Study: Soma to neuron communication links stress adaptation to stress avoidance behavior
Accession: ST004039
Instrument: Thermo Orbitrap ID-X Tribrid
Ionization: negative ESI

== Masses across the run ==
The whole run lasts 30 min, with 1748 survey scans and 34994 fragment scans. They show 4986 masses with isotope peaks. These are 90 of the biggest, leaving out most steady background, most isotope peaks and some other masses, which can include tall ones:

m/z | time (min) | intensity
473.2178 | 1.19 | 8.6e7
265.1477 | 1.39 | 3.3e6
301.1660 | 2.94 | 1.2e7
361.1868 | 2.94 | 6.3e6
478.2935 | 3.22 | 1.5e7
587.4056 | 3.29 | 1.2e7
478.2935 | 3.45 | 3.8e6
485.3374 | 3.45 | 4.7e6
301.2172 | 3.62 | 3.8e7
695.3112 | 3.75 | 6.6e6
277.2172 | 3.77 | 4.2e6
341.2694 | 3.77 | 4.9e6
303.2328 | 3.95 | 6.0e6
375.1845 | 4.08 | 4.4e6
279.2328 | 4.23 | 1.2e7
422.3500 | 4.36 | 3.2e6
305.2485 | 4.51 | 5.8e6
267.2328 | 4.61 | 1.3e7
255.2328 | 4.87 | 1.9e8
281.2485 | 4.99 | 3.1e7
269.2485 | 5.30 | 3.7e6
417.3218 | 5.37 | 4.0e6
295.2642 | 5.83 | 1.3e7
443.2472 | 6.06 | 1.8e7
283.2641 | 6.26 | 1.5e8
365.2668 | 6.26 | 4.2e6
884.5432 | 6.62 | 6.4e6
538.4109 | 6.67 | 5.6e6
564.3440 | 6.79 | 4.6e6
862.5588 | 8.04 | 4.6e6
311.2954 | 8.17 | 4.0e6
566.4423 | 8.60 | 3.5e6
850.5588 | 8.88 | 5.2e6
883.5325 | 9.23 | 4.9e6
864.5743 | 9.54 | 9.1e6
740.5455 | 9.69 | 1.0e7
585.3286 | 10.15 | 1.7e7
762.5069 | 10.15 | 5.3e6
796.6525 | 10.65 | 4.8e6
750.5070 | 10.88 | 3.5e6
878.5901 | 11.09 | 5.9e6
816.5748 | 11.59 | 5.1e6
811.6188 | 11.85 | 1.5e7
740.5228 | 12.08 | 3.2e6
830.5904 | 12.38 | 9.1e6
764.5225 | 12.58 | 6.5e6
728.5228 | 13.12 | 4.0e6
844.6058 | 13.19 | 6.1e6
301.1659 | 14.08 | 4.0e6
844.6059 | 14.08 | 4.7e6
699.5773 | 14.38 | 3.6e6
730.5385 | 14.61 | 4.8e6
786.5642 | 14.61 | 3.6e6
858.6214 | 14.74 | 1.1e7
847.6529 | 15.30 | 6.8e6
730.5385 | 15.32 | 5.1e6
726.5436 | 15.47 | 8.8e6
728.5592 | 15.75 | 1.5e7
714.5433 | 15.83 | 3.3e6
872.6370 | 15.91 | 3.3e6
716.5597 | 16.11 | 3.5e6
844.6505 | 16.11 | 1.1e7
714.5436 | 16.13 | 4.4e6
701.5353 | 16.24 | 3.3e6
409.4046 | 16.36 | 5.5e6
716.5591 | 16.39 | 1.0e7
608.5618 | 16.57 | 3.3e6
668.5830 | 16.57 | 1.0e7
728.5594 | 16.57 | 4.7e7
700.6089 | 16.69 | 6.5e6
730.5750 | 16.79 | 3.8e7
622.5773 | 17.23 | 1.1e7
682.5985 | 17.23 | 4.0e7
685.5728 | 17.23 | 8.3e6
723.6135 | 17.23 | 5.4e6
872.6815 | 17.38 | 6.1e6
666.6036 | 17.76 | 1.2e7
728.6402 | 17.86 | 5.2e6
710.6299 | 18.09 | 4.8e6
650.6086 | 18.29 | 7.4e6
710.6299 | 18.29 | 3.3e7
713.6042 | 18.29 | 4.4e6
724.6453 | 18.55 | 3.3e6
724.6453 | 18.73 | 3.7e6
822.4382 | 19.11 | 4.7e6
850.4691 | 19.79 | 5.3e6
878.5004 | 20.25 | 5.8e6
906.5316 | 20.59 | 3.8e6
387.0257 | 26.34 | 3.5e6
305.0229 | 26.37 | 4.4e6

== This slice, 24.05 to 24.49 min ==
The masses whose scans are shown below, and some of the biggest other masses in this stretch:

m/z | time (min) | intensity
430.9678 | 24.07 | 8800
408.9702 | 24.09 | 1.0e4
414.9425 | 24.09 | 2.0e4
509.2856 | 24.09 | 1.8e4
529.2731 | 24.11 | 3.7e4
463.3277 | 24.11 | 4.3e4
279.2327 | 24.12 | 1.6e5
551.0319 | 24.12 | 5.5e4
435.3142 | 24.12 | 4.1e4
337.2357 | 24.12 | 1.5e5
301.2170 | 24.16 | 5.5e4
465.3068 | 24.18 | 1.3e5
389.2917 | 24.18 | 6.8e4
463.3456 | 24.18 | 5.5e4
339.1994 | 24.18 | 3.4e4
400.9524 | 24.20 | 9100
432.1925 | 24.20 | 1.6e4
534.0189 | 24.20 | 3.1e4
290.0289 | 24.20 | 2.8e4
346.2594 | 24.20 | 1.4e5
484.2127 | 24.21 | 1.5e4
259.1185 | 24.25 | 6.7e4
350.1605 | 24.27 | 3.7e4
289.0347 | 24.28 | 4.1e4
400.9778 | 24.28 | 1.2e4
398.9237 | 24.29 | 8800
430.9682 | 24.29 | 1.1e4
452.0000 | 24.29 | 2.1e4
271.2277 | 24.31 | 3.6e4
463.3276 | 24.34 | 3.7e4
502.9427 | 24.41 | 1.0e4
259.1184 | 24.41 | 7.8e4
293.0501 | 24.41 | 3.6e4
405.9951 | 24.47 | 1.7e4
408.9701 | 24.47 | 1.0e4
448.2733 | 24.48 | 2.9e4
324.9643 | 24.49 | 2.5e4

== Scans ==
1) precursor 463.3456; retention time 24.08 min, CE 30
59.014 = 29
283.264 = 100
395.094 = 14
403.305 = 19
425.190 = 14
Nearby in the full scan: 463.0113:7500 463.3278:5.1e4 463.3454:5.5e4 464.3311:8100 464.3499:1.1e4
Candidate ion formulas, none certain: C25H51O5S-, score 0.22. The spectrum may be mixed.

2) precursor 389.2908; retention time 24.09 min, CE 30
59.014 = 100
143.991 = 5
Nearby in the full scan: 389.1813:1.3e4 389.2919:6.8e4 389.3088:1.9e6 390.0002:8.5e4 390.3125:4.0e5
Tentative composition C21H41O6-. (p = 0.80) The spectrum may be mixed.
Peaks:
- m/z 59.014 C2H3O2-

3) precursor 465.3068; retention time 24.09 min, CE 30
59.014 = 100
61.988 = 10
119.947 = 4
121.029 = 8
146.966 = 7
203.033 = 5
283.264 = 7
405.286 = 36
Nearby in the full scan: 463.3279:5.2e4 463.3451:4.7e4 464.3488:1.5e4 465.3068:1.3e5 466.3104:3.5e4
Losses from the precursor: C2H4O2 to 405.286.

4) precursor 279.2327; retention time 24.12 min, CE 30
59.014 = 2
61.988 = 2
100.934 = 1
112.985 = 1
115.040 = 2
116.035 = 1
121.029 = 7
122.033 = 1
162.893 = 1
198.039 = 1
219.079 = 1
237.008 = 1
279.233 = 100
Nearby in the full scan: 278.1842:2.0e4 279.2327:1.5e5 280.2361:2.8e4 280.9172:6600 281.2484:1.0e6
Ion formula C18H31O2-; adduct and structure open.

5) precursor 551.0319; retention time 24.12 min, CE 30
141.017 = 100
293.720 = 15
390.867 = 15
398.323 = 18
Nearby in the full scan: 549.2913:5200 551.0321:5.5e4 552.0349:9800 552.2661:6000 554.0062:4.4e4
Likely salt cluster ion: C14H21O14Na6-. This scan alone may not settle the call. (p = 0.92)

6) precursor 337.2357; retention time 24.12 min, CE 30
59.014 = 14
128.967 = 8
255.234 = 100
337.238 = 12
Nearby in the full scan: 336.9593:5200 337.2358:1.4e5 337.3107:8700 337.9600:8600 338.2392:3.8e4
Tentative composition C18H34NaO4-. This ion alone may not settle the call. (p = 0.81).
Peaks:
- m/z 337.238 C18H34NaO4- (precursor)
- m/z 255.234 C16H31O2- (loss of C2H3NaO2)
- m/z 59.014 C2H3O2-

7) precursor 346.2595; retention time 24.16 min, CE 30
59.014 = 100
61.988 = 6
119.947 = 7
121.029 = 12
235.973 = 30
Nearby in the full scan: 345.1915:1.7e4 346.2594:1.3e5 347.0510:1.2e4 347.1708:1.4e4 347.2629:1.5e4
Ion formula C18H36NO5-; adduct and structure open. (p = 0.98).
Ranked candidates for C16H33NO3 [M+CH3COO]-:
- Lauryl diethanolamide, CCCCCCCCCCCC(=O)N(CCO)CCO: 28%
- N-[2-(2-hydroxyethoxy)ethyl]dodecanamide, CCCCCCCCCCCC(=O)NCCOCCO: 4%
- other: 68%
Peaks:
- m/z 121.029 C7H5O2-
- m/z 59.014 C2H3O2-

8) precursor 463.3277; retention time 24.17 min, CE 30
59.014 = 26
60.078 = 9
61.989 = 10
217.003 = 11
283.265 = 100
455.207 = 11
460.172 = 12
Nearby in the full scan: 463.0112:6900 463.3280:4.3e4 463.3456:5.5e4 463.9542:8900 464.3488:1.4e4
Ion formula C24H47O8-; adduct and structure open. This ion alone may not settle the call. (p = 0.92).
Peaks:
- m/z 283.265 C18H35O2- (loss of C6H12O6)
- m/z 59.014 C2H3O2-

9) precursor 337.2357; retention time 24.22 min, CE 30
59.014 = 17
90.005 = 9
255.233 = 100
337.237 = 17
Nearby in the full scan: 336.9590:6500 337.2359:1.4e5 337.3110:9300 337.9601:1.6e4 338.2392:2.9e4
Ion formula C18H34NaO4-; adduct and structure open. This ion alone may not settle the call. (p = 0.90).
Peaks:
- m/z 337.237 C18H34NaO4- (precursor)
- m/z 255.233 C16H31O2- (loss of C2H3NaO2)
- m/z 59.014 C2H3O2-

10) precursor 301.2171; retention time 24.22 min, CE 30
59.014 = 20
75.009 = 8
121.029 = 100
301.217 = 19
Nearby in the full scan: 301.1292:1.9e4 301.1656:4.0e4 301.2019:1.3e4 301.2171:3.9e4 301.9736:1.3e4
C20H29O2-; most likely C20H30O2 as [M-H]-. No structure assigned. (p = 0.97).
Peaks:
- m/z 301.217 C20H29O2- (precursor)
- m/z 121.029 C7H5O2- (loss of C13H24)
- m/z 59.014 C2H3O2-

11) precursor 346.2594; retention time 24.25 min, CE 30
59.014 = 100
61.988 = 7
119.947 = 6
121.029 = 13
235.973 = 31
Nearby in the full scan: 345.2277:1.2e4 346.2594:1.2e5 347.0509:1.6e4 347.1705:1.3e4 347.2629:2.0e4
Ion formula C18H36NO5-; adduct and structure open. (p = 0.98).
Ranked candidates for C16H33NO3 [M+CH3COO]-:
- Lauryl diethanolamide, CCCCCCCCCCCC(=O)N(CCO)CCO: 28%
- N-[2-(2-hydroxyethoxy)ethyl]dodecanamide, CCCCCCCCCCCC(=O)NCCOCCO: 4%
- other: 68%
Peaks:
- m/z 121.029 C7H5O2-
- m/z 59.014 C2H3O2-

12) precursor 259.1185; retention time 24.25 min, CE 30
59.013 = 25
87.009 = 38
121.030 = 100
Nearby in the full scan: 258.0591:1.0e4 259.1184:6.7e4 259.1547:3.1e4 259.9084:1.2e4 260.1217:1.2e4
Ion formula C12H19O6-; adduct and structure open. (p = 0.94).
Peaks:
- m/z 121.030 C7H5O2-
- m/z 87.009 C3H3O3- (loss of C9H16O3)
- m/z 59.013 C2H3O2-

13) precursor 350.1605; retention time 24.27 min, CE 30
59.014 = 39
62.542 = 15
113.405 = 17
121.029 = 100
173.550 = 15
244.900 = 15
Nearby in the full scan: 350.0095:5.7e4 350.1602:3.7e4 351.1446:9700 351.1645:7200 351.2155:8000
C18H24NO6-; most likely C18H25NO6 as [M-H]-. No structure assigned. (p = 0.75) The spectrum may be mixed.
Peaks:
- m/z 121.029 C7H5O2-
- m/z 59.014 C2H3O2-

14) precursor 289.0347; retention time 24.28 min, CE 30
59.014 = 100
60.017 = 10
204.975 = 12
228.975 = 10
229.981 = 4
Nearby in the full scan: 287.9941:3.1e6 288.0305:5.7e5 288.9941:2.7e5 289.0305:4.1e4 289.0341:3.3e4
Candidate ion formulas, none certain: C14H9O7-, score 0.41. The spectrum may be mixed.

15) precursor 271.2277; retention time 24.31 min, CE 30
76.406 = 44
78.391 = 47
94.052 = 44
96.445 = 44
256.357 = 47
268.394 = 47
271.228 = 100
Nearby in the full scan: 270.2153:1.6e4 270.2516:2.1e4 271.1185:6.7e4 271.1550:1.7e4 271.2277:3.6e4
Tentative composition C16H31O3-. This ion alone may not settle the call. Some main peaks are unassigned, so the spectrum may be mixed. The spectrum may be mixed.

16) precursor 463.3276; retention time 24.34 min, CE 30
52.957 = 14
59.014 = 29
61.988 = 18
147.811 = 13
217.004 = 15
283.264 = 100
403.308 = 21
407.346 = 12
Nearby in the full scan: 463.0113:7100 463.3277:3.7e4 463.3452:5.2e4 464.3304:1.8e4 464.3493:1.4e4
Ion formula C24H47O8-; adduct and structure open. This ion alone may not settle the call. (p = 0.92).
Peaks:
- m/z 283.264 C18H35O2- (loss of C6H12O6)
- m/z 59.014 C2H3O2-

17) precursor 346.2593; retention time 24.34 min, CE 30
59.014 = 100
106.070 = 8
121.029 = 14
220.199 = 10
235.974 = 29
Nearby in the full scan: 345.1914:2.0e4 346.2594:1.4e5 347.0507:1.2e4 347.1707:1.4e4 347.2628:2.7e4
Ion formula C18H36NO5-; adduct and structure open. (p = 0.98).
Ranked candidates for C16H33NO3 [M+CH3COO]-:
- Lauryl diethanolamide, CCCCCCCCCCCC(=O)N(CCO)CCO: 28%
- N-[2-(2-hydroxyethoxy)ethyl]dodecanamide, CCCCCCCCCCCC(=O)NCCOCCO: 4%
- other: 68%
Peaks:
- m/z 121.029 C7H5O2-
- m/z 59.014 C2H3O2-

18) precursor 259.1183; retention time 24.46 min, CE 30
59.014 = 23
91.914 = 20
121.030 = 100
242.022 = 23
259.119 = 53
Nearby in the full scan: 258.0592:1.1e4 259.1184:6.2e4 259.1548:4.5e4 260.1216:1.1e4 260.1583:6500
Ion formula C12H19O6-; adduct and structure open. (p = 0.92).
Peaks:
- m/z 259.119 C12H19O6- (precursor)
- m/z 121.030 C7H5O2-
- m/z 59.014 C2H3O2-

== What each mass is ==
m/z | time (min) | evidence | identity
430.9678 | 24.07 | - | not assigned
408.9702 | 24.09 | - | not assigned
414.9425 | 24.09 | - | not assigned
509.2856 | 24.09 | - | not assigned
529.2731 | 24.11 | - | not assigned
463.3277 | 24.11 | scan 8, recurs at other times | probably C24H47O8- (perhaps background, or a peak's tail)
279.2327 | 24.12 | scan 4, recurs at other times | probably C18H31O2- (perhaps background, or a peak's tail)
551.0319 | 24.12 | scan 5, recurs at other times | probably a salt cluster ion (perhaps background, or a peak's tail)
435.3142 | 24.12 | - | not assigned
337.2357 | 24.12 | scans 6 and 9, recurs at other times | tentatively C18H34NaO4- (perhaps background, or a peak's tail)
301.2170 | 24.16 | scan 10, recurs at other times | probably C20H30O2 [M-H]- (perhaps background, or a peak's tail)
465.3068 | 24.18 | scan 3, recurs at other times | not assigned (perhaps background, or a peak's tail)
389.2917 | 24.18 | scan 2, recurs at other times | tentatively C21H41O6- (the spectrum may be mixed) (perhaps background, or a peak's tail)
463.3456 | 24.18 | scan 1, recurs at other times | not assigned (perhaps background, or a peak's tail)
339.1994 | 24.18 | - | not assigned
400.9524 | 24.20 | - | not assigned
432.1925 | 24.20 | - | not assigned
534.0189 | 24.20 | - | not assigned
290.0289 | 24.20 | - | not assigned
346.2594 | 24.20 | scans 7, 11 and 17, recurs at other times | C18H36NO5- (perhaps background, or a peak's tail)
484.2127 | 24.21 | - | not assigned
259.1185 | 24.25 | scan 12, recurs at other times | C12H19O6- (perhaps background, or a peak's tail)
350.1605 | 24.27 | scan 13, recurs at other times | probably C18H25NO6 [M-H]- (the spectrum may be mixed) (perhaps background, or a peak's tail)
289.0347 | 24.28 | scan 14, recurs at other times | not assigned (perhaps background, or a peak's tail)
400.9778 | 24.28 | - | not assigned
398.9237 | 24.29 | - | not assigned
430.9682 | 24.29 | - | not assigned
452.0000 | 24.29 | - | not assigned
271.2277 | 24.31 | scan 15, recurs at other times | tentatively C16H31O3- (the spectrum may be mixed) (perhaps background, or a peak's tail)
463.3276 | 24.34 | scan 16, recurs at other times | probably C24H47O8- (perhaps background, or a peak's tail)
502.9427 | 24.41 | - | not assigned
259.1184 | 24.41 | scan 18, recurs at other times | C12H19O6- (perhaps background, or a peak's tail)
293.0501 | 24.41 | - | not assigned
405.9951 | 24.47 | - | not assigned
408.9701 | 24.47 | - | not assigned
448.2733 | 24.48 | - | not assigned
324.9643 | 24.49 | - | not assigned